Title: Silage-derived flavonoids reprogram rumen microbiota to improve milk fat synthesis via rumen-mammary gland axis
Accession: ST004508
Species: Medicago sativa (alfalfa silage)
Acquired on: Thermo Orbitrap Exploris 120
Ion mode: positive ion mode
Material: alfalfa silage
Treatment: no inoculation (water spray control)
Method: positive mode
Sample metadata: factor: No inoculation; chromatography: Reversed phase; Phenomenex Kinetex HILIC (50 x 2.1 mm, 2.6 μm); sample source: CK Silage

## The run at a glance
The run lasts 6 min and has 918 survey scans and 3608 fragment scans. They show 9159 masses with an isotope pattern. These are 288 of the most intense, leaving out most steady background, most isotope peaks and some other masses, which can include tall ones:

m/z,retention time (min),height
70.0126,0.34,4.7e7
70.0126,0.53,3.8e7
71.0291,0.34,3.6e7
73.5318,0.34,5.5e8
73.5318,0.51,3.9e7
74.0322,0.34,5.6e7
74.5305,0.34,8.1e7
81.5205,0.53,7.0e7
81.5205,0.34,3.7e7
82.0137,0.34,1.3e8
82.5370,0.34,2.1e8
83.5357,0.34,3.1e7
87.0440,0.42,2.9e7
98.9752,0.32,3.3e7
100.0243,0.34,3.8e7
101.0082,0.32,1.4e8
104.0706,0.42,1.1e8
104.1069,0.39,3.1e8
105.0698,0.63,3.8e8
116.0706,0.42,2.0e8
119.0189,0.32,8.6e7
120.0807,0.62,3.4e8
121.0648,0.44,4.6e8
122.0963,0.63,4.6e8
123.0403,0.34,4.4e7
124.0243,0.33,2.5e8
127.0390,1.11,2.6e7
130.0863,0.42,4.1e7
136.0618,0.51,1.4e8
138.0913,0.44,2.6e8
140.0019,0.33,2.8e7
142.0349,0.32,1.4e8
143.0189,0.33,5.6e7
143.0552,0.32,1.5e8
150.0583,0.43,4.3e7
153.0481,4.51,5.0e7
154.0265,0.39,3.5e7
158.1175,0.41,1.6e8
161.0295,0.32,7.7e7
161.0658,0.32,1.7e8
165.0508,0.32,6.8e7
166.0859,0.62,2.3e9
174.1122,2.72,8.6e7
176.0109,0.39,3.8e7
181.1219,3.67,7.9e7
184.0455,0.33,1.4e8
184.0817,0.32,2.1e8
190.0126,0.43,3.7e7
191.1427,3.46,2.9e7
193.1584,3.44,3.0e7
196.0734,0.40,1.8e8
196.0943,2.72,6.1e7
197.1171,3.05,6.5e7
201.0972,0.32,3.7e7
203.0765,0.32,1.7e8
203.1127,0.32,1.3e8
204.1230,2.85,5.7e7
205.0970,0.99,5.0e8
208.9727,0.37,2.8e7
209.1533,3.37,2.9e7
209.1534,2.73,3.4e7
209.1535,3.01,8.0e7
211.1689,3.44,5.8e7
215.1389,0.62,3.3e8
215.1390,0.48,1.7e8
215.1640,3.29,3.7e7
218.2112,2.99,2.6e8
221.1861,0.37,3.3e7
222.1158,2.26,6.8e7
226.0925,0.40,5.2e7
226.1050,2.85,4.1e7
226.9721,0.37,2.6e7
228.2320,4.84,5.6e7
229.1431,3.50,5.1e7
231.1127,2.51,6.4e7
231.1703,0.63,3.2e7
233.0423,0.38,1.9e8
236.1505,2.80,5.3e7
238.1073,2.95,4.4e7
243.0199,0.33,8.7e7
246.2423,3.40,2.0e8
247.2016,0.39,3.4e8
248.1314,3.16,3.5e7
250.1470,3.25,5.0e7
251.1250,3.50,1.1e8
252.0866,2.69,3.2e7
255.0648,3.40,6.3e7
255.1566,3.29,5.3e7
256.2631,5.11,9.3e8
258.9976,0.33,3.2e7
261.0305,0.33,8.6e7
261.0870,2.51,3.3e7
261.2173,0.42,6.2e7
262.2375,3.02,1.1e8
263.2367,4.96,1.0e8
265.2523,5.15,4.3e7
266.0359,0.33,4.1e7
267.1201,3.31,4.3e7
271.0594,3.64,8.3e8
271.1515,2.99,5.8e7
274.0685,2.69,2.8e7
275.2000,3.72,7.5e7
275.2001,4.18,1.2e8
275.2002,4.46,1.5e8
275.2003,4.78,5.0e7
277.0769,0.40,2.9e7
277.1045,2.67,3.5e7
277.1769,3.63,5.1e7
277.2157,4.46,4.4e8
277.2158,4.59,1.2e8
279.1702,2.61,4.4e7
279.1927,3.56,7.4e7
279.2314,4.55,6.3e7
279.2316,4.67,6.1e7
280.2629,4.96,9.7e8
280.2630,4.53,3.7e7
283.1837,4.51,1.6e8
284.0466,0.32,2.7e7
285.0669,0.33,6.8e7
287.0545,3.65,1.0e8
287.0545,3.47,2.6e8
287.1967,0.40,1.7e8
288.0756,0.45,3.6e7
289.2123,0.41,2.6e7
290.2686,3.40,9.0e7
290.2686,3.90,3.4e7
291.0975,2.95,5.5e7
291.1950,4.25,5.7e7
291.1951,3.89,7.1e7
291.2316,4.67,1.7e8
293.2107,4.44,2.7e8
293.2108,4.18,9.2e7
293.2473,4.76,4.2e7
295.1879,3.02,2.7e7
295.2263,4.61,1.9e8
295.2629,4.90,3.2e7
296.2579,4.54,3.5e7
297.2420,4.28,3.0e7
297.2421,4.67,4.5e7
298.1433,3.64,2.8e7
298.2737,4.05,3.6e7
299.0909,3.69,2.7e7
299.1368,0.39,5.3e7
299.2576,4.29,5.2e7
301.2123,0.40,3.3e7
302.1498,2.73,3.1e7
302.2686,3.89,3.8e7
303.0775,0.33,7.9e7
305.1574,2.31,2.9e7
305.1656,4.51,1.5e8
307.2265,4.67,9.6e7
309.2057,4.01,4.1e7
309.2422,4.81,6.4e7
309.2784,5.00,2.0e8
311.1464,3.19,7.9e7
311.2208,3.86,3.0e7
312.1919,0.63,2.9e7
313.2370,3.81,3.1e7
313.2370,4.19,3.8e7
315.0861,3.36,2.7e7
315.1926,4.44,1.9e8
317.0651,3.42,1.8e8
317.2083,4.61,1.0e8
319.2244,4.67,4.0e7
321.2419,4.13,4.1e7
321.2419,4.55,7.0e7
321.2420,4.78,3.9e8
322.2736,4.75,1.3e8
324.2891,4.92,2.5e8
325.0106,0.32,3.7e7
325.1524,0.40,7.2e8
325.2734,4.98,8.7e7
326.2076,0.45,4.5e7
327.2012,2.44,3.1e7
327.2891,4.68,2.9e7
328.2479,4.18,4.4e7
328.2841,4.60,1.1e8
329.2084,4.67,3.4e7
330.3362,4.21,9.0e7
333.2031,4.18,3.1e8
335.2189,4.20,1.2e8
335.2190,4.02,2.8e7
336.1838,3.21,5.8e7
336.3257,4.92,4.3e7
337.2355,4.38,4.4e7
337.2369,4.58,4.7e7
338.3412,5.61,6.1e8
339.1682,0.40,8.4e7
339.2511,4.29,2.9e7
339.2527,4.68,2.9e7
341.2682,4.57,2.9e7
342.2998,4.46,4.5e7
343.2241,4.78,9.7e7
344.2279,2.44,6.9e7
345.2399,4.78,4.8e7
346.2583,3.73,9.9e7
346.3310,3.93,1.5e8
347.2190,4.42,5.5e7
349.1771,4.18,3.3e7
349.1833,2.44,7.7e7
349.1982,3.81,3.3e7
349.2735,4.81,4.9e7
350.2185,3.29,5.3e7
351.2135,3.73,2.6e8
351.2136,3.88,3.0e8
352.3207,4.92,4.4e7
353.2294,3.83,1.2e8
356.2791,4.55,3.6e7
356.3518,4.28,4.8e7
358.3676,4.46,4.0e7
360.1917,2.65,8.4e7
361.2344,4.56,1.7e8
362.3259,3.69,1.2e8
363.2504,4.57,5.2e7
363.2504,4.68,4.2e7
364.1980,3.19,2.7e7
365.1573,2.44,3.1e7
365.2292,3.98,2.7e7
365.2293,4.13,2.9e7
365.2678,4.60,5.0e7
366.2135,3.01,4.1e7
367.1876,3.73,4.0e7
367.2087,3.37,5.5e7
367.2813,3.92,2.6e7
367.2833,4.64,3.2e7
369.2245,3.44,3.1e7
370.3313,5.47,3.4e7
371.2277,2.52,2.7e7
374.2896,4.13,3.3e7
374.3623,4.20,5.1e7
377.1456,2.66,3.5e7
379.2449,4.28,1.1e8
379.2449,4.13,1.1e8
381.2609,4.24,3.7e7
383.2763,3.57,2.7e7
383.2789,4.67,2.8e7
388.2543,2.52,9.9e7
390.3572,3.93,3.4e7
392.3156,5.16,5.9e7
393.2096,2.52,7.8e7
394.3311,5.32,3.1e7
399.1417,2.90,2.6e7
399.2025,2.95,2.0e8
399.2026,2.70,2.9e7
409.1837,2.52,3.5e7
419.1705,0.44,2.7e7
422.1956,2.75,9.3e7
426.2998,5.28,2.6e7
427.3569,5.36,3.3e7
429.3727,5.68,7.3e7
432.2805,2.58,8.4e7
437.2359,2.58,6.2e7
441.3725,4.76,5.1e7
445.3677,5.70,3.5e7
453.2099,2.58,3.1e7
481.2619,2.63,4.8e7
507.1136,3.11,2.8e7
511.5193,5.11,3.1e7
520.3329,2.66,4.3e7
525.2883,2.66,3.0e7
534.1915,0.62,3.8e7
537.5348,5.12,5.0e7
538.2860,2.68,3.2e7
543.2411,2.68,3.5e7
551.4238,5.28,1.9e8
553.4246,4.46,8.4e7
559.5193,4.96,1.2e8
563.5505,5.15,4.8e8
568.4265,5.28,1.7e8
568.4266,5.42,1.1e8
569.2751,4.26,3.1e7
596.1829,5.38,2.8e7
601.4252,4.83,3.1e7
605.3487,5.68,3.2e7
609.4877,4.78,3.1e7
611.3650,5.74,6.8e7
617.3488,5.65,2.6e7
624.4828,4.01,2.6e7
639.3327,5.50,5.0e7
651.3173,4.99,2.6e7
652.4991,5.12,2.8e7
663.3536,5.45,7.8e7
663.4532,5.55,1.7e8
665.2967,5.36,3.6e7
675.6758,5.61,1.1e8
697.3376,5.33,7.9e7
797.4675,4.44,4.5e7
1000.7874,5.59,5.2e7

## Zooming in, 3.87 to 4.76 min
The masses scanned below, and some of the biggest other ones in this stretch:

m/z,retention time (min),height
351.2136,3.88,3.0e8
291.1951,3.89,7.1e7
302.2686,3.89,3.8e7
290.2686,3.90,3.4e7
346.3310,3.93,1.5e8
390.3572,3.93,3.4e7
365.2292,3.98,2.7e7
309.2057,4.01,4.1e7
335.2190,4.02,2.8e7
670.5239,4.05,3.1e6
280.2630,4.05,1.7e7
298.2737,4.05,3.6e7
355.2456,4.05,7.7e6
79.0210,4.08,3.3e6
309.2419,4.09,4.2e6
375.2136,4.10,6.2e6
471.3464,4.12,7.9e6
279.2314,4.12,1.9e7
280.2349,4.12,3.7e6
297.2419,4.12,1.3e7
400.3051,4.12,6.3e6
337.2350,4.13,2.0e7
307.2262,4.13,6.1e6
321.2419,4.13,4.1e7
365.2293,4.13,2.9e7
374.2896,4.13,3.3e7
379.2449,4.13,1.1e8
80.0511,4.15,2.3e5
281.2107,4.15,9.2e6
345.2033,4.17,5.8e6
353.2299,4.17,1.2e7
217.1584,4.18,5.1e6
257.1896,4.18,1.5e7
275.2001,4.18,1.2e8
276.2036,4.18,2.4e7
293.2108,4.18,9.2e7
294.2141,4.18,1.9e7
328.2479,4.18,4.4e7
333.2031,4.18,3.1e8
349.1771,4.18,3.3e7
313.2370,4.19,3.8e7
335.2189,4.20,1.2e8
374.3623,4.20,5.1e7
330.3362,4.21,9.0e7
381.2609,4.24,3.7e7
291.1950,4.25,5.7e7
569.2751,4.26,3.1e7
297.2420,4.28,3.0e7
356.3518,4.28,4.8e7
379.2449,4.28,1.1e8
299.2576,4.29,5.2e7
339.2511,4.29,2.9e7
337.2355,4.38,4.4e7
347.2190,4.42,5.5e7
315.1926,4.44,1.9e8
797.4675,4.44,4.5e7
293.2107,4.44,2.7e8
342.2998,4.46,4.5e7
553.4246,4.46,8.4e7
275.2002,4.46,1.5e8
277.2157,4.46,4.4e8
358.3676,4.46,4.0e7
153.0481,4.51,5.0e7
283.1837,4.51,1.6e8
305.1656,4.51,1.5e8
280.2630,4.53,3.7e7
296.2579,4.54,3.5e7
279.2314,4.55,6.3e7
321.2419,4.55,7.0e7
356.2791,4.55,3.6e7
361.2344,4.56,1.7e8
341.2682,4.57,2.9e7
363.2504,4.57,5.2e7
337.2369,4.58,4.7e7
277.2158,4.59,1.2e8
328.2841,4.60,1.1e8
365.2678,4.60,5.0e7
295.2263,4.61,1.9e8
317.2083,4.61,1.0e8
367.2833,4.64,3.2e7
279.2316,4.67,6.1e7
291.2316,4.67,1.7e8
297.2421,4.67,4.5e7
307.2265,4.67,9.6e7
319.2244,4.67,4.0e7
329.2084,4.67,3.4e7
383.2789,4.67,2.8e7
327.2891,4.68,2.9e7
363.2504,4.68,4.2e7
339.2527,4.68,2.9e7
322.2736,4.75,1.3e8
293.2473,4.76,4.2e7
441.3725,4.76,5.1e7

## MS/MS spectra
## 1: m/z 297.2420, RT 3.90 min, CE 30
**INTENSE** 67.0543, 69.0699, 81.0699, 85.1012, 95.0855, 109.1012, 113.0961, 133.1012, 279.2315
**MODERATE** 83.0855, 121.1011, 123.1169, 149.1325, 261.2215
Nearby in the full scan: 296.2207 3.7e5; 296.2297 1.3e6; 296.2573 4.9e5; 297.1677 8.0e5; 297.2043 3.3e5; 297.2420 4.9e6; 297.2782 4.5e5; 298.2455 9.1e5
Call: Ion formula C18H33O3+; adduct and structure open. Estimated probability 1.00.
Assigned peaks:
67.0543 = C5H7+
69.0699 = C5H9+
81.0699 = C6H9+
83.0855 = C6H11+
85.1012 = C6H13+
95.0855 = C7H11+
109.1012 = C8H13+
113.0961 = C7H13O+
121.1011 = C9H13+
123.1169 = C9H15+
133.1012 = C10H13+
149.1325 = C11H17+
261.2215 = C18H29O+ (2 H2O lost)
279.2315 = C18H31O2+ (H2O lost)

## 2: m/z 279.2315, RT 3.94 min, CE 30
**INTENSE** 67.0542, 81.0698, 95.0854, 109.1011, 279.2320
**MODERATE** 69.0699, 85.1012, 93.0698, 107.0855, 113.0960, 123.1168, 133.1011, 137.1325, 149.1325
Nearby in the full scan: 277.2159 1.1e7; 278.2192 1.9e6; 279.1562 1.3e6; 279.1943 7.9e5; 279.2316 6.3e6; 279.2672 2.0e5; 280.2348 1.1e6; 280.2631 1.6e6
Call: Ion formula C18H31O2+; adduct and structure open. Estimated probability 1.00. Class: Fatty Acyls.
Assigned peaks:
67.0542 = C5H7+
69.0699 = C5H9+
81.0698 = C6H9+
85.1012 = C6H13+
93.0698 = C7H9+
95.0854 = C7H11+
107.0855 = C8H11+
109.1011 = C8H13+
113.0960 = C7H13O+
123.1168 = C9H15+
133.1011 = C10H13+
137.1325 = C10H17+
149.1325 = C11H17+
279.2320 = C18H31O2+ (precursor)

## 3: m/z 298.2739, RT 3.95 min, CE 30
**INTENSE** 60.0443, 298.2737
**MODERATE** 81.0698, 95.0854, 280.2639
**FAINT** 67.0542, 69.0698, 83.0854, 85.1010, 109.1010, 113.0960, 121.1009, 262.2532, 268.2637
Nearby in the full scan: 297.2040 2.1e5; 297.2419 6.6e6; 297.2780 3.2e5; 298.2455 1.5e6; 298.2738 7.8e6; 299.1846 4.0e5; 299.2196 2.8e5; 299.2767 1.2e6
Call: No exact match. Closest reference: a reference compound, CCCCCCCCCCCCCCCC(=O)NCC(C)O ([M+H]+ 314.3054), shifted by -16.0313 (-CH4). Formula C18H35NO2, [M+H]+. Treat the relationship as a lead only.
Assigned peaks:
60.0443 = C2H6NO+
67.0542 = C5H7+
69.0698 = C5H9+
81.0698 = C6H9+
83.0854 = C6H11+
85.1010 = C6H13+
95.0854 = C7H11+
109.1010 = C8H13+
280.2639 = C18H34NO+ (H2O lost)
298.2737 = C18H36NO2+ (precursor)

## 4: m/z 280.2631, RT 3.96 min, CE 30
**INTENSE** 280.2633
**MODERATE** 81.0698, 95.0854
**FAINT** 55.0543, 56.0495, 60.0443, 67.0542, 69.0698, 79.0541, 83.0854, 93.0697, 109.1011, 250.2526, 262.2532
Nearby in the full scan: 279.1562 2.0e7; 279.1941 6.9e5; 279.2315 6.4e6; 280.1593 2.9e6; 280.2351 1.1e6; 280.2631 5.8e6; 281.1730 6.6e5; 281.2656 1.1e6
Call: Elutes with scan 3, and the two masses fit one molecule, C18H35NO2, as [M+H]+ there and [M+H-H2O]+ here. Tentatively the lipid SPB 18:2;O2 (C18H35NO2, [M+H-H2O]+). Estimated probability 0.66.
Assigned peaks:
55.0543 = C4H7+
56.0495 = C3H6N+
60.0443 = C2H6NO+
67.0542 = C5H7+
69.0698 = C5H9+
79.0541 = C6H7+
81.0698 = C6H9+
83.0854 = C6H11+
93.0697 = C7H9+
95.0854 = C7H11+
109.1011 = C8H13+
250.2526 = C17H32N+ (CH2O lost)
262.2532 = C18H32N+ (H2O lost)
280.2633 = C18H34NO+ (precursor)

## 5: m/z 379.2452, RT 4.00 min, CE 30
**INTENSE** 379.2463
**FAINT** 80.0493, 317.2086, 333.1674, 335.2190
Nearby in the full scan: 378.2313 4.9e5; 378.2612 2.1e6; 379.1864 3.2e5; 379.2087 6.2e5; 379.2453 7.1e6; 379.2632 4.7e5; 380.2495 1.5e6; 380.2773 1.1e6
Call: Likely formula C20H36O5 ([M+Na]+, ion C20H36NaO5+). Another ion of the same compound would help confirm this. Estimated probability 0.87.
Assigned peaks:
317.2086 = C18H30NaO3+ (C2H6O2 lost)
335.2190 = C18H32NaO4+ (C2H4O lost)
379.2463 = C20H36NaO5+ (precursor)

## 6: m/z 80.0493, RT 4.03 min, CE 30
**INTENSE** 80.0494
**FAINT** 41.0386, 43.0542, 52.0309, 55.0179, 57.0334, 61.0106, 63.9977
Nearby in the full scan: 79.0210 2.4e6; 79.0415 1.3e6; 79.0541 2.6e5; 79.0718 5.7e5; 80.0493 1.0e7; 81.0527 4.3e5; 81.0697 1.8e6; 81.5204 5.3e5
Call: Best ion formula, uncertain: C5H6N+.

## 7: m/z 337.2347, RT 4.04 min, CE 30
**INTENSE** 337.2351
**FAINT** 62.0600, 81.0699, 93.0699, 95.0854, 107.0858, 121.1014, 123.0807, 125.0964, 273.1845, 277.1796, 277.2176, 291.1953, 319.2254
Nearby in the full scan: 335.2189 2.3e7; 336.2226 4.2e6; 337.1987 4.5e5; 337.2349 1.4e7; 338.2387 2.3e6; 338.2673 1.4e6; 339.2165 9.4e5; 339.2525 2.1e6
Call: Losses from the precursor: H2O to 319.2254. Low-mass fragments fit 125.0964 C8H13O+, 123.0807 C8H11O+, 121.1014 C9H13+, 107.0858 C8H11+, 95.0854 C7H11+, 93.0699 C7H9+, 81.0699 C6H9+, 62.0600 C2H8NO+.

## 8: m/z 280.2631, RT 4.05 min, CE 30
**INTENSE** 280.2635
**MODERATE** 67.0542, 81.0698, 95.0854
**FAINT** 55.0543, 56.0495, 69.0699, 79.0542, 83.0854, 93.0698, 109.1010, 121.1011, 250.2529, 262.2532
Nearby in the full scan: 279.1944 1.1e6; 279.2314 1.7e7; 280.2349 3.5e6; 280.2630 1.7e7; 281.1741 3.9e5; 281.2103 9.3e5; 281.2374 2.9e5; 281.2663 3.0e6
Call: Comes out with scan 3, and the two masses fit one molecule, C18H35NO2, as [M+H]+ there and [M+H-H2O]+ here. That would make the ion C18H34NO+.
Assigned peaks:
55.0543 = C4H7+
56.0495 = C3H6N+
67.0542 = C5H7+
69.0699 = C5H9+
79.0542 = C6H7+
81.0698 = C6H9+
83.0854 = C6H11+
93.0698 = C7H9+
95.0854 = C7H11+
109.1010 = C8H13+
121.1011 = C9H13+
250.2529 = C17H32N+ (CH2O lost)
262.2532 = C18H32N+ (H2O lost)
280.2635 = C18H34NO+ (precursor)

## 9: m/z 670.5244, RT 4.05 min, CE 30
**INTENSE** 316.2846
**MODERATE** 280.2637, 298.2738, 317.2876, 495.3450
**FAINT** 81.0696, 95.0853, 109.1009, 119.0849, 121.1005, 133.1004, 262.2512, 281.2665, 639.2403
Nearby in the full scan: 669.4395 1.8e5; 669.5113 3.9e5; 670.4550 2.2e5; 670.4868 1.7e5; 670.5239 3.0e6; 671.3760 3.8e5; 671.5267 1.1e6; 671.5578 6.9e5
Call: Best ion formula, uncertain: C38H72NO8+. Estimated probability 0.59.
Assigned peaks:
280.2637 = C18H34NO+
298.2738 = C18H36NO2+
316.2846 = C18H38NO3+

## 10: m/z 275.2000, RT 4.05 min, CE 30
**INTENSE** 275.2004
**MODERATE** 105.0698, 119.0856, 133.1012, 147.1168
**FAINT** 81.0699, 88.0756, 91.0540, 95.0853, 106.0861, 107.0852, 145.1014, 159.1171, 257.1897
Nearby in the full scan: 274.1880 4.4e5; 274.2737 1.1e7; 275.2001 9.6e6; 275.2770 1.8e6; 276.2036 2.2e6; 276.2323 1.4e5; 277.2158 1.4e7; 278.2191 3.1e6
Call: Losses from the precursor: H2O to 257.1897. Low-mass fragments fit 159.1171 C12H15+, 147.1168 C11H15+, 145.1014 C11H13+, 133.1012 C10H13+, 119.0856 C9H11+, 107.0852 C8H11+, 105.0698 C8H9+, 95.0853 C7H11+, 91.0540 C7H7+, 81.0699 C6H9+.

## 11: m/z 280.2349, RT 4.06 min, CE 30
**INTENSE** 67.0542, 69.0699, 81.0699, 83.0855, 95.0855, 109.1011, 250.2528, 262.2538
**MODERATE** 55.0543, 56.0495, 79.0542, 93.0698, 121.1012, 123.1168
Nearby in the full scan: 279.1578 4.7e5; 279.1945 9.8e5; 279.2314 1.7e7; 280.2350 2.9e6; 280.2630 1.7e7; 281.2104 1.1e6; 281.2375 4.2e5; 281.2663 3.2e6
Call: Ion formula C18H31O2+; adduct and structure open. Estimated probability 0.98. Class: Fatty Acyls. What was isolated is the M+1 isotope of that ion. The spectrum may be mixed.

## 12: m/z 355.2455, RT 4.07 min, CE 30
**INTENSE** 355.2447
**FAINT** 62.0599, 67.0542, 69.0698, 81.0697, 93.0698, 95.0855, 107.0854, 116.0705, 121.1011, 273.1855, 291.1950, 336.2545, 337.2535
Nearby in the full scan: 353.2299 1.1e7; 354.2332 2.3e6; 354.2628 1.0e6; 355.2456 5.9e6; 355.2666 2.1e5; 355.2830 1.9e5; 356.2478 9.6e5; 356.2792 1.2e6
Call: Low-mass fragments fit 121.1011 C9H13+, 116.0705 C5H10NO2+, 107.0854 C8H11+, 95.0855 C7H11+, 93.0698 C7H9+, 81.0697 C6H9+, 69.0698 C5H9+, 67.0542 C5H7+, 62.0599 C2H8NO+.

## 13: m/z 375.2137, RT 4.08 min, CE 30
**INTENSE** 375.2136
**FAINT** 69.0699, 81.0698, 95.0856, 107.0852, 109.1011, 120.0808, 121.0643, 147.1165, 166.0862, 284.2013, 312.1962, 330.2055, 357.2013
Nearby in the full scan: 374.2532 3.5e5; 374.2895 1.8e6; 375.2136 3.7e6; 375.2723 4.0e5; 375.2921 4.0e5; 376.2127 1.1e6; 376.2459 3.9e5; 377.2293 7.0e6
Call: Low-mass fragments fit 147.1165 C11H15+, 120.0808 C8H10N+, 109.1011 C8H13+, 107.0852 C8H11+, 95.0856 C7H11+, 81.0698 C6H9+, 69.0699 C5H9+.

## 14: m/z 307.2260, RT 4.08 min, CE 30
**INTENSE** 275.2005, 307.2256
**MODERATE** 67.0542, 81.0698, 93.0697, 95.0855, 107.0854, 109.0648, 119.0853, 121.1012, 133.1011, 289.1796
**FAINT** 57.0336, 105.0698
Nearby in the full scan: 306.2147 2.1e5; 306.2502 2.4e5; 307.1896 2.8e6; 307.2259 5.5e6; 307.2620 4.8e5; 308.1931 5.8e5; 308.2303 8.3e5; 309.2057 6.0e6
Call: Ion formula C19H31O3+; adduct and structure open. Estimated probability 1.00.
Assigned peaks:
57.0336 = C3H5O+
67.0542 = C5H7+
81.0698 = C6H9+
93.0697 = C7H9+
95.0855 = C7H11+
105.0698 = C8H9+
107.0854 = C8H11+
109.0648 = C7H9O+
119.0853 = C9H11+
121.1012 = C9H13+
133.1011 = C10H13+
275.2005 = C18H27O2+ (CH4O lost)
307.2256 = C19H31O3+ (precursor)
Chance of each structure for C19H30O3 [M+H]+:
CCC=CCC1C(=O)C=CC1CCCCCCCC(=O)OC 0.10
other 0.90

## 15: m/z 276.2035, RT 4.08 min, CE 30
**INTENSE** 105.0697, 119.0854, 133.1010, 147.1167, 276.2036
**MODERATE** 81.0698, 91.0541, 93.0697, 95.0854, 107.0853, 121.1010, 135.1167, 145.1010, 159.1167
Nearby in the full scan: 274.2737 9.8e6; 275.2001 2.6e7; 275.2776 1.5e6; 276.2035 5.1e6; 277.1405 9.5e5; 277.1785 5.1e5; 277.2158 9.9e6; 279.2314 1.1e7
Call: Ion formula C18H27O2+; adduct and structure open. What was isolated is the M+1 isotope of that ion. Estimated probability 0.94.

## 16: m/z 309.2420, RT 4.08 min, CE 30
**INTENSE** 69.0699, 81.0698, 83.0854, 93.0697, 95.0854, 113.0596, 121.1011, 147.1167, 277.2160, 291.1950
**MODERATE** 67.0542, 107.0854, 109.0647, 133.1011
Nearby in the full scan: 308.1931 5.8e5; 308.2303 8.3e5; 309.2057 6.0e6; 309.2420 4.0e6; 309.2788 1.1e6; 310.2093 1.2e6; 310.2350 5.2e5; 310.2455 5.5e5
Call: Best ion formula, uncertain: C19H33O3+. The call may need more than this one scan. Estimated probability 0.78. The spectrum may be mixed.
Assigned peaks:
67.0542 = C5H7+
69.0699 = C5H9+
81.0698 = C6H9+
83.0854 = C6H11+
93.0697 = C7H9+
95.0854 = C7H11+
107.0854 = C8H11+
109.0647 = C7H9O+
113.0596 = C6H9O2+
121.1011 = C9H13+
133.1011 = C10H13+
147.1167 = C11H15+
277.2160 = C18H29O2+ (CH4O lost)

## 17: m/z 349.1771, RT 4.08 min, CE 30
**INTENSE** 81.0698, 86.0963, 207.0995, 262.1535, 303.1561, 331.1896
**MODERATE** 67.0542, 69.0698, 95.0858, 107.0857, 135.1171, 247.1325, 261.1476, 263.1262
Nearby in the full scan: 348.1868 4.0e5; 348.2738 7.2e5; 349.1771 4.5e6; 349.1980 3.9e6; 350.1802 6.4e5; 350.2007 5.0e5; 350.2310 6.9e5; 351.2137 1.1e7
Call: Low-mass fragments fit 135.1171 C10H15+, 107.0857 C8H11+, 95.0858 C7H11+, 86.0963 C5H12N+, 81.0698 C6H9+, 69.0698 C5H9+, 67.0542 C5H7+. The spectrum may be mixed.

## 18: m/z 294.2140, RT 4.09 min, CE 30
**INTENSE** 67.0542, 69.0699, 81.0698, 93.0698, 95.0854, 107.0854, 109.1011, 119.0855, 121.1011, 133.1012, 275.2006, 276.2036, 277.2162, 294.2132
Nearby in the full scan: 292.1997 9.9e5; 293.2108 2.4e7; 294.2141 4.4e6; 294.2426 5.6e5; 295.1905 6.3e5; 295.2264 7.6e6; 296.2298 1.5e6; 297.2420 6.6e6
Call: Ion formula C18H29O3+; adduct and structure open. What was isolated is the M+1 isotope of that ion. Estimated probability 0.97.

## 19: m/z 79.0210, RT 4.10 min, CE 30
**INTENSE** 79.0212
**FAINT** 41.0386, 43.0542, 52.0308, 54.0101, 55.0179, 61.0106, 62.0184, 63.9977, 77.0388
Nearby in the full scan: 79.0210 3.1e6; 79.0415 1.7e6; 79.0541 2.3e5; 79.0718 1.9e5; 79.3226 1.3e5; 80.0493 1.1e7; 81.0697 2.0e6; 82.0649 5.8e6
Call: Likely Dimethyl sulfoxide, C[S+](C)[O-] (C2H6OS, [M+H]+). Estimated probability 0.84. Class: Sulfoxides.
Assigned peaks:
61.0106 = C2H5S+ (H2O lost)
79.0212 = C2H7OS+ (precursor)
Chance of each structure for C2H6OS [M+H]+:
Dimethyl sulfoxide, C[S+](C)[O-] 0.84
2-Mercaptoethanol, OCCS 0.09
other 0.07

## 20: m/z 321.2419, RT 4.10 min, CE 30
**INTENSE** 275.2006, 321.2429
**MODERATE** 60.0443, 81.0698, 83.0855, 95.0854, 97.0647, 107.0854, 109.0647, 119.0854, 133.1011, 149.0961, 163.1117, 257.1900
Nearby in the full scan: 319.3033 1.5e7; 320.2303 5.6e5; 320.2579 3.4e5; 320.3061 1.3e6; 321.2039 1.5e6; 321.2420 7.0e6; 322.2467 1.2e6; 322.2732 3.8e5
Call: Tentatively the lipid FA 18:4;O ethyl ester (C20H32O3, [M+H]+). Estimated probability 0.68.
Assigned peaks:
81.0698 = C6H9+
83.0855 = C6H11+
95.0854 = C7H11+
97.0647 = C6H9O+
107.0854 = C8H11+
109.0647 = C7H9O+
119.0854 = C9H11+
133.1011 = C10H13+
149.0961 = C10H13O+
163.1117 = C11H15O+
257.1900 = C18H25O+
275.2006 = C18H27O2+ (C2H6O lost)
321.2429 = C20H33O3+ (precursor)

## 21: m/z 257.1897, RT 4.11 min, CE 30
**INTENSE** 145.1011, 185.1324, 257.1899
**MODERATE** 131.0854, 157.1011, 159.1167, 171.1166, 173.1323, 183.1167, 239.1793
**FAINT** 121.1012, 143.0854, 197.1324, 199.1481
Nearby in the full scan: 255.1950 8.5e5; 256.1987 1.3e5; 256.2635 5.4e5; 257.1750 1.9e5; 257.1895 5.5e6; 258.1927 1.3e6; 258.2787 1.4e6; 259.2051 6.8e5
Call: Ion formula C18H25O+; adduct and structure open. Estimated probability 1.00.
Assigned peaks:
121.1012 = C9H13+
131.0854 = C10H11+
143.0854 = C11H11+
145.1011 = C11H13+
157.1011 = C12H13+
159.1167 = C12H15+ (C6H10O lost)
171.1166 = C13H15+ (C5H10O lost)
173.1323 = C13H17+ (C5H8O lost)
183.1167 = C14H15+ (C4H10O lost)
185.1324 = C14H17+ (C4H8O lost)
197.1324 = C15H17+ (C3H8O lost)
199.1481 = C15H19+ (C3H6O lost)
239.1793 = C18H23+ (H2O lost)
257.1899 = C18H25O+ (precursor)

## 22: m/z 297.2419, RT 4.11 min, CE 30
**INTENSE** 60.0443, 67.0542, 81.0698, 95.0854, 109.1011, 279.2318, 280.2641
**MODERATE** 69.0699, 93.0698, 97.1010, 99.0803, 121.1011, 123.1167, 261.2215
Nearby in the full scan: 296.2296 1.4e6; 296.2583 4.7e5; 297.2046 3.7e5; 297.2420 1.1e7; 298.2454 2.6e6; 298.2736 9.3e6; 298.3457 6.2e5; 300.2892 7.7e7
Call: Ion formula C18H33O3+; adduct and structure open. Estimated probability 1.00.
Assigned peaks:
67.0542 = C5H7+
69.0699 = C5H9+
81.0698 = C6H9+
93.0698 = C7H9+
95.0854 = C7H11+
97.1010 = C7H13+
99.0803 = C6H11O+
109.1011 = C8H13+
121.1011 = C9H13+
123.1167 = C9H15+
261.2215 = C18H29O+ (2 H2O lost)
279.2318 = C18H31O2+ (H2O lost)

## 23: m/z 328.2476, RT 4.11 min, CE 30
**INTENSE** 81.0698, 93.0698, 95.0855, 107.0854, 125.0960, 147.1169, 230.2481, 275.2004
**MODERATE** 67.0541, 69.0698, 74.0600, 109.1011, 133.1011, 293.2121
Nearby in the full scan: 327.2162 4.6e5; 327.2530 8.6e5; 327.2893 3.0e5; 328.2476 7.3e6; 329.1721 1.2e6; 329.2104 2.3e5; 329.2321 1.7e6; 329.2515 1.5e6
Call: Ion formula C18H34NO4+; adduct and structure open. Estimated probability 1.00.
Assigned peaks:
67.0541 = C5H7+
69.0698 = C5H9+
81.0698 = C6H9+
93.0698 = C7H9+
95.0855 = C7H11+
107.0854 = C8H11+
109.1011 = C8H13+
125.0960 = C8H13O+
133.1011 = C10H13+
147.1169 = C11H15+
230.2481 = C14H32NO+ (C4H2O3 lost)
275.2004 = C18H27O2+ (2 H2O + NH3 lost)
293.2121 = C18H29O3+ (H2O + NH3 lost)

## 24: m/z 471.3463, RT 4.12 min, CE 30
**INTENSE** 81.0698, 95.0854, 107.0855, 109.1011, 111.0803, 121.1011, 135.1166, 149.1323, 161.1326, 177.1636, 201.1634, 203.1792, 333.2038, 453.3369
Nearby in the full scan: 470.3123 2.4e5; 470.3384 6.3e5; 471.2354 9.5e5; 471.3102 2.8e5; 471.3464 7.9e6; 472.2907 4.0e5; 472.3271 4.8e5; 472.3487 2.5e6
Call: Losses from the precursor: H2O to 453.3369. Low-mass fragments fit 161.1326 C12H17+, 149.1323 C11H17+, 135.1166 C10H15+, 121.1011 C9H13+, 111.0803 C7H11O+, 109.1011 C8H13+, 107.0855 C8H11+, 95.0854 C7H11+, 81.0698 C6H9+.

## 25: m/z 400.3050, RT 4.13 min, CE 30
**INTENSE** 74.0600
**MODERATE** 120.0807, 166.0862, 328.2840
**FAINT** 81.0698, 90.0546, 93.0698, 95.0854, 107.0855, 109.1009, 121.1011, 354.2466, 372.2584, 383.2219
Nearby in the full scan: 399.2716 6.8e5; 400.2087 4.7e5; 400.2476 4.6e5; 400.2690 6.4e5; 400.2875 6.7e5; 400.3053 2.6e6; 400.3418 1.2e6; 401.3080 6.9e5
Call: Best ion formula, uncertain: C22H42NO5+. Estimated probability 0.84. The spectrum may be mixed.
Assigned peaks:
74.0600 = C3H8NO+
81.0698 = C6H9+
90.0546 = C3H8NO2+
93.0698 = C7H9+
95.0854 = C7H11+
107.0855 = C8H11+
109.1009 = C8H13+
120.0807 = C8H10N+
121.1011 = C9H13+
166.0862 = C9H12NO2+
328.2840 = C19H38NO3+ (C3H4O2 lost)

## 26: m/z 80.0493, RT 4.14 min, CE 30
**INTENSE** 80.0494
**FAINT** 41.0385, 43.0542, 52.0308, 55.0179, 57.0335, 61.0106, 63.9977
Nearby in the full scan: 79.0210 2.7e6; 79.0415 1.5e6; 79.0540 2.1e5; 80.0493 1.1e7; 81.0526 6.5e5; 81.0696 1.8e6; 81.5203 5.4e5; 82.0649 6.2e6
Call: Best ion formula, uncertain: C5H6N+.

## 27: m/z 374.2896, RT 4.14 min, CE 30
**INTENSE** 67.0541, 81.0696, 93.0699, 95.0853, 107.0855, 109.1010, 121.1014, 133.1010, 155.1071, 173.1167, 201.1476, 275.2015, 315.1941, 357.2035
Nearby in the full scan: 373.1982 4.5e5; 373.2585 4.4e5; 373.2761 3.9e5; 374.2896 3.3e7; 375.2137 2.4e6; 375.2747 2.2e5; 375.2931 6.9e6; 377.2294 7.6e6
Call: Appears at about the same time as scan 5, and together they fit one molecule, C20H36O5, as [M+Na]+ there and [M+NH4]+ here. That would make the ion C20H40NO5+.
Assigned peaks:
67.0541 = C5H7+
81.0696 = C6H9+
93.0699 = C7H9+
95.0853 = C7H11+
107.0855 = C8H11+
109.1010 = C8H13+
121.1014 = C9H13+
133.1010 = C10H13+
155.1071 = C9H15O2+
173.1167 = C9H17O3+
201.1476 = C11H21O3+
275.2015 = C18H27O2+

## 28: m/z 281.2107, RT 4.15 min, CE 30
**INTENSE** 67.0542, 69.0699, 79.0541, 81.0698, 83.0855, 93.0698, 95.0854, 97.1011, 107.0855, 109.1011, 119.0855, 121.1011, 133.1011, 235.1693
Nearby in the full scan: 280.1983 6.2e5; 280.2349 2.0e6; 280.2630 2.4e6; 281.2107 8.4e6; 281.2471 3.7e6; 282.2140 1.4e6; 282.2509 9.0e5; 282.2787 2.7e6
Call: Ion formula C17H29O3+; adduct and structure open. Estimated probability 1.00.
Assigned peaks:
67.0542 = C5H7+
69.0699 = C5H9+
79.0541 = C6H7+
81.0698 = C6H9+
83.0855 = C6H11+
93.0698 = C7H9+
95.0854 = C7H11+
97.1011 = C7H13+
107.0855 = C8H11+
109.1011 = C8H13+
119.0855 = C9H11+
121.1011 = C9H13+
133.1011 = C10H13+
235.1693 = C15H23O2+ (C2H6O lost)

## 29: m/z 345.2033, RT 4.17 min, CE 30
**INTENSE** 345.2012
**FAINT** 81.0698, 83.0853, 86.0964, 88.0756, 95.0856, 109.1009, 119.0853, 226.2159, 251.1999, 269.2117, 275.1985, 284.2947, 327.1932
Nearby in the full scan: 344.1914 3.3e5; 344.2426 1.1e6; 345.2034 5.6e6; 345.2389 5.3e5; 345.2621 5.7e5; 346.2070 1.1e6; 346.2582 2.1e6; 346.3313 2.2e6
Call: Losses from the precursor: H2O to 327.1932. Low-mass fragments fit 119.0853 C9H11+, 109.1009 C8H13+, 95.0856 C7H11+, 88.0756 C4H10NO+, 86.0964 C5H12N+, 83.0853 C6H11+, 81.0698 C6H9+.

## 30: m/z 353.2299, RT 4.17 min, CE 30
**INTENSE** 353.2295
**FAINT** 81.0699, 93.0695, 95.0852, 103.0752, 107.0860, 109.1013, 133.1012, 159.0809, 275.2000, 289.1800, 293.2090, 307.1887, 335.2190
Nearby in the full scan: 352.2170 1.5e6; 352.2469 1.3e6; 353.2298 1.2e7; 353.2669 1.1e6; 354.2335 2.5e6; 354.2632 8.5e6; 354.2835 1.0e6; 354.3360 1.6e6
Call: Best ion formula, uncertain: C18H34NaO5+. Another ion of the same compound would help confirm this. Estimated probability 0.77.
Assigned peaks:
81.0699 = C6H9+
93.0695 = C7H9+
95.0852 = C7H11+
103.0752 = C5H11O2+
107.0860 = C8H11+
109.1013 = C8H13+
133.1012 = C10H13+
159.0809 = C11H11O+
275.2000 = C18H27O2+
293.2090 = C16H30NaO3+ (C2H4O2 lost)
307.1887 = C16H28NaO4+ (C2H6O lost)
335.2190 = C18H32NaO4+ (H2O lost)
353.2295 = C18H34NaO5+ (precursor)

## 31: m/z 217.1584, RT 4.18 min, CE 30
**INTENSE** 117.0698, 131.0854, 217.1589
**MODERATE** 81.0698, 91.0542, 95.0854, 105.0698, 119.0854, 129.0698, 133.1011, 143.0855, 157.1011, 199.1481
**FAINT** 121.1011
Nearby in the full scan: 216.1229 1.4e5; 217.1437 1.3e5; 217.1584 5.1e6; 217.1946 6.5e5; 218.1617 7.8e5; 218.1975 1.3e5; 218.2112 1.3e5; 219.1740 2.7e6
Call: Ion formula C15H21O+; adduct and structure open. Estimated probability 1.00.
Assigned peaks:
81.0698 = C6H9+
91.0542 = C7H7+
95.0854 = C7H11+
105.0698 = C8H9+
117.0698 = C9H9+
119.0854 = C9H11+ (C6H10O lost)
121.1011 = C9H13+ (C6H8O lost)
129.0698 = C10H9+ (C5H12O lost)
131.0854 = C10H11+ (C5H10O lost)
133.1011 = C10H13+ (C5H8O lost)
143.0855 = C11H11+ (C4H10O lost)
157.1011 = C12H13+ (C3H8O lost)
199.1481 = C15H19+ (H2O lost)
217.1589 = C15H21O+ (precursor)

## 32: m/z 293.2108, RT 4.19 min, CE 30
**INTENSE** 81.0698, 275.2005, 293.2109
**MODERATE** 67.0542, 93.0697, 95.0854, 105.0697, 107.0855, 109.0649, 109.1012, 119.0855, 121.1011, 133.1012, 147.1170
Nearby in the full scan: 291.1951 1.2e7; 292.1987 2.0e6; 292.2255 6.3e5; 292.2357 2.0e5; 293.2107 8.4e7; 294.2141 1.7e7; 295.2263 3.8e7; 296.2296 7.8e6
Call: Appears at about the same time as scan 23, and together they fit one molecule, C18H30O4, as [M+NH4]+ there and [M+H-H2O]+ here. The ion is then C18H29O3+.
Assigned peaks:
67.0542 = C5H7+
81.0698 = C6H9+
93.0697 = C7H9+
95.0854 = C7H11+
105.0697 = C8H9+
107.0855 = C8H11+
109.0649 = C7H9O+
109.1012 = C8H13+
119.0855 = C9H11+
121.1011 = C9H13+
133.1012 = C10H13+
147.1170 = C11H15+
275.2005 = C18H27O2+ (H2O lost)
293.2109 = C18H29O3+ (precursor)

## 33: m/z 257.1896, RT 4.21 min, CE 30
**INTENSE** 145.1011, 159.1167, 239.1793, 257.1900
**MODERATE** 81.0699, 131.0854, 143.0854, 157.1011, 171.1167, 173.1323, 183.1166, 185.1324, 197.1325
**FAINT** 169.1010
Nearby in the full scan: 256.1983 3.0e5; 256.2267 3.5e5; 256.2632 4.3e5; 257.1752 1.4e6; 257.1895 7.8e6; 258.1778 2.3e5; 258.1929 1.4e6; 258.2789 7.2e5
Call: Ion formula C18H25O+; adduct and structure open. Estimated probability 1.00.
Assigned peaks:
81.0699 = C6H9+
131.0854 = C10H11+
143.0854 = C11H11+
145.1011 = C11H13+
157.1011 = C12H13+
159.1167 = C12H15+ (C6H10O lost)
169.1010 = C13H13+ (C5H12O lost)
171.1167 = C13H15+ (C5H10O lost)
173.1323 = C13H17+ (C5H8O lost)
183.1166 = C14H15+ (C4H10O lost)
185.1324 = C14H17+ (C4H8O lost)
197.1325 = C15H17+ (C3H8O lost)
239.1793 = C18H23+ (H2O lost)
257.1900 = C18H25O+ (precursor)

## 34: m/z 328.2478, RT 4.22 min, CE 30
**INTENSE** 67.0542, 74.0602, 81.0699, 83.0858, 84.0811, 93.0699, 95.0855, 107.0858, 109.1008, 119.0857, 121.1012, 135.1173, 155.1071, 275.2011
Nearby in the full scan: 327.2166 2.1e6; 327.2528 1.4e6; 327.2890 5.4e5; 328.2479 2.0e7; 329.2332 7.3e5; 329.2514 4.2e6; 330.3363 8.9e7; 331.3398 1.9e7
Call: Ion formula C18H34NO4+; adduct and structure open. Estimated probability 0.97.
Assigned peaks:
67.0542 = C5H7+
81.0699 = C6H9+
83.0858 = C6H11+
93.0699 = C7H9+
95.0855 = C7H11+
107.0858 = C8H11+
109.1008 = C8H13+
119.0857 = C9H11+
121.1012 = C9H13+
135.1173 = C10H15+
155.1071 = C9H15O2+
275.2011 = C18H27O2+ (2 H2O + NH3 lost)

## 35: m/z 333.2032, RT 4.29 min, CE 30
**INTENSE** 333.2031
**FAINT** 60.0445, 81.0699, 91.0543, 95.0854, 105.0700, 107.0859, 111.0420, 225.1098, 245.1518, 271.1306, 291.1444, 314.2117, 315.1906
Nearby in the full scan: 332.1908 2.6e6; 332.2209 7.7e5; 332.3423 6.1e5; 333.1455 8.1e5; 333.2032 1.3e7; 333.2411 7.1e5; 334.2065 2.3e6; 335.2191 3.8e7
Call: Elutes with scan 23, and the two masses fit one molecule, C18H30O4, as [M+NH4]+ there and [M+Na]+ here. That would make the ion C18H30NaO4+.
Assigned peaks:
81.0699 = C6H9+
91.0543 = C7H7+
95.0854 = C7H11+
105.0700 = C8H9+
107.0859 = C8H11+
111.0420 = C4H8NaO2+
225.1098 = C10H18NaO4+
245.1518 = C14H22NaO2+ (C4H8O2 lost)
333.2031 = C18H30NaO4+ (precursor)

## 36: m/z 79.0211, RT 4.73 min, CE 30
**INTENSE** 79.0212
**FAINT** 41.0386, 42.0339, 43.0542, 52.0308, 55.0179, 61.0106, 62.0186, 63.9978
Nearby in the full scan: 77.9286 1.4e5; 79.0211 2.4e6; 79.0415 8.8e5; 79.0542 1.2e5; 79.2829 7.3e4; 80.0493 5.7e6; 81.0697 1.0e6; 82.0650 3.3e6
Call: Likely Dimethyl sulfoxide, C[S+](C)[O-] (C2H6OS, [M+H]+). Estimated probability 0.84. Class: Sulfoxides.
Assigned peaks:
61.0106 = C2H5S+ (H2O lost)
79.0212 = C2H7OS+ (precursor)
Chance of each structure for C2H6OS [M+H]+:
Dimethyl sulfoxide, C[S+](C)[O-] 0.84
2-Mercaptoethanol, OCCS 0.09
other 0.07

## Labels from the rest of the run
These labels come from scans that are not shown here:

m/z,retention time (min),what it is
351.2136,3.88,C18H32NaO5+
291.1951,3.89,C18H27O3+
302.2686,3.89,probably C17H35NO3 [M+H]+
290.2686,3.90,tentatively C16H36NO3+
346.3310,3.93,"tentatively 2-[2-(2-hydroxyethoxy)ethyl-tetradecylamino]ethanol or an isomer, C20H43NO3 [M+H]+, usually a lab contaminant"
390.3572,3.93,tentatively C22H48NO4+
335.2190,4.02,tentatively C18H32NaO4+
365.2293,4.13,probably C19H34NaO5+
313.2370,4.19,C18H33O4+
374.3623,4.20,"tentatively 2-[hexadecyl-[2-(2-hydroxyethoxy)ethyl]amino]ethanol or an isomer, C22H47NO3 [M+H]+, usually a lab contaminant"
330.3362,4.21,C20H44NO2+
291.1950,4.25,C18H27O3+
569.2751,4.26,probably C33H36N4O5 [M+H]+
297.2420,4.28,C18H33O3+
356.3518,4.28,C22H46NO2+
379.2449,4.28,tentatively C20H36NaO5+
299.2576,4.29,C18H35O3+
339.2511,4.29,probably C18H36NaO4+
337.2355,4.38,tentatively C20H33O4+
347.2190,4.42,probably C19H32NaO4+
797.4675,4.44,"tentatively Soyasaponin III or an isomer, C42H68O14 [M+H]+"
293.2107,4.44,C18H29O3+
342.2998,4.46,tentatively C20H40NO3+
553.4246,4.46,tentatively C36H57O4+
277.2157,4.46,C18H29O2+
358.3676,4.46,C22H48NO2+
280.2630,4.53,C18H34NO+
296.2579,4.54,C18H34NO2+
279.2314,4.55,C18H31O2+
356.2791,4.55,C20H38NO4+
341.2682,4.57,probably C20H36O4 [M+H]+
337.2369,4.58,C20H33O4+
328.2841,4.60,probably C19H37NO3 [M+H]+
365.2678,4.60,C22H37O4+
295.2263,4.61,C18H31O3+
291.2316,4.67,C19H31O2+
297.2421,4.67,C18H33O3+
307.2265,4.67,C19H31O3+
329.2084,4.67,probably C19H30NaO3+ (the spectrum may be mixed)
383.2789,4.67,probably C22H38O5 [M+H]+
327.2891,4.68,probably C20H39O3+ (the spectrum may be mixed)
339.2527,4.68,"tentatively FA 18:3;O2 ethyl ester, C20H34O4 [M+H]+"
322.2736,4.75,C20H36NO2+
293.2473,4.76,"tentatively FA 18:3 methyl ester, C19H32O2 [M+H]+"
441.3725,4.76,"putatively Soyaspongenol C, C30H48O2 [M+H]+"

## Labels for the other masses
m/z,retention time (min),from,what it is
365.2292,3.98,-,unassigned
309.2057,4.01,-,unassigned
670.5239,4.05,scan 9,tentatively C38H72NO8+
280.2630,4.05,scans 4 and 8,"tentatively SPB 18:2;O2, C18H35NO2 [M+H-H2O]+"
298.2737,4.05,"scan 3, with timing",probably [M+H]+ of the molecule that gives 280.2630 (tentatively SPB 18:2;O2)
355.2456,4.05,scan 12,unassigned
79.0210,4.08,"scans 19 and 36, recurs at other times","likely Dimethyl sulfoxide, C2H6OS [M+H]+, usually a lab contaminant (perhaps background, or a peak's tail)"
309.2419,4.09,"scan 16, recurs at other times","tentatively C19H33O3+ (the spectrum may be mixed) (perhaps background, or a peak's tail)"
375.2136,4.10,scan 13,unassigned
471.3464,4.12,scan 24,unassigned
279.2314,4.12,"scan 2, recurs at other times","C18H31O2+ (perhaps background, or a peak's tail)"
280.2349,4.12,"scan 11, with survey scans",probably an isotope peak of 279.2314
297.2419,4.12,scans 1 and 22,C18H33O3+
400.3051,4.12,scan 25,tentatively C22H42NO5+ (the spectrum may be mixed)
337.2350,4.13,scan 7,unassigned
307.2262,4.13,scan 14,C19H31O3+
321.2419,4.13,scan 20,"tentatively FA 18:4;O ethyl ester, C20H32O3 [M+H]+"
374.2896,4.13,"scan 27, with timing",probably [M+NH4]+ of the molecule that gives 379.2449 (C20H36O5)
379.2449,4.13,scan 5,probably C20H36O5 [M+Na]+
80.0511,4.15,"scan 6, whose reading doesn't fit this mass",unassigned
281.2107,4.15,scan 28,C17H29O3+
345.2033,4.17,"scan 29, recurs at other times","unassigned (perhaps background, or a peak's tail)"
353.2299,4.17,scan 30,tentatively C18H34NaO5+
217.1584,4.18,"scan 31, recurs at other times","C15H21O+ (perhaps background, or a peak's tail)"
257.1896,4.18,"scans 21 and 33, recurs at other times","C18H25O+ (perhaps background, or a peak's tail)"
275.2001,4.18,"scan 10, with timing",probably an in-source fragment of the molecule that gives 293.2108 (C18H29O3+)
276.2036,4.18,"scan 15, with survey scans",probably an isotope peak of 275.2001
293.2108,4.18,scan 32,C18H29O3+
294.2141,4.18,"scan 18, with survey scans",probably an isotope peak of 293.2108
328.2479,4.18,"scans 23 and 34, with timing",probably [M+NH4]+ of the molecule that gives 333.2031 (C18H30O4)
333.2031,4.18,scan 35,"probably C18H30NaO4+, which with 328.2479 and 349.1771 fits [M+Na]+ of C18H30O4"
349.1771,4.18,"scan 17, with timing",probably [M+K]+ of the molecule that gives 333.2031 (C18H30O4)
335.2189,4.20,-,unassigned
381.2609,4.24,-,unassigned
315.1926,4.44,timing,probably [M+Na]+ of the molecule that gives 293.2107 (C18H28O3)
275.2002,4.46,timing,probably [M+H-H2O]+ of the molecule that gives 293.2107 (C18H28O3)
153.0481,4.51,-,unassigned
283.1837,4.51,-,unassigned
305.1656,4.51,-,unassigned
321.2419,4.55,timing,probably [M+H-H2O]+ of the molecule that gives 356.2791 (C20H34O4)
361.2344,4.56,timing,probably [M+Na]+ of the molecule that gives 356.2791 (C20H34O4)
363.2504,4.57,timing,probably [M+Na]+ of the molecule that gives 341.2682 (C20H36O4)
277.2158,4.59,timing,probably [M+H-H2O]+ of the molecule that gives 295.2263 (C18H30O3)
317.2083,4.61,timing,probably [M+Na]+ of the molecule that gives 295.2263 (C18H30O3)
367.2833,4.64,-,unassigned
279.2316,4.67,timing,probably [M+H-H2O]+ of the molecule that gives 297.2421 (C18H32O3)
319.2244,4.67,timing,probably [M+Na]+ of the molecule that gives 297.2421 (C18H32O3)
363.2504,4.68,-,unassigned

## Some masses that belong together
- At 4.05 min, 2 masses probably come from one molecule, tentatively SPB 18:2;O2 (C18H35NO2): 280.2630 [M+H-H2O]+ and 298.2737 [M+H]+.
- At 4.13 min, 2 masses probably come from one molecule, C20H36O5: 379.2449 [M+Na]+ and 374.2896 [M+NH4]+.
- At 4.18 min, 3 masses probably come from one molecule, C18H30O4: 333.2031 [M+Na]+, 328.2479 [M+NH4]+ and 349.1771 [M+K]+.
- At 4.44 min, 3 masses probably come from one molecule, C18H28O3: 293.2107 [M+H]+, 315.1926 [M+Na]+ and 275.2002 [M+H-H2O]+.
- At 4.55 min, 3 masses probably come from one molecule, C20H34O4: 356.2791 [M+NH4]+, 361.2344 [M+Na]+ and 321.2419 [M+H-H2O]+.
- At 4.57 min, 2 masses probably come from one molecule, C20H36O4: 341.2682 [M+H]+ and 363.2504 [M+Na]+.
- At 4.61 min, 3 masses probably come from one molecule, C18H30O3: 295.2263 [M+H]+, 317.2083 [M+Na]+ and 277.2158 [M+H-H2O]+.
- At 4.67 min, 3 masses probably come from one molecule, C18H32O3: 297.2421 [M+H]+, 319.2244 [M+Na]+ and 279.2316 [M+H-H2O]+.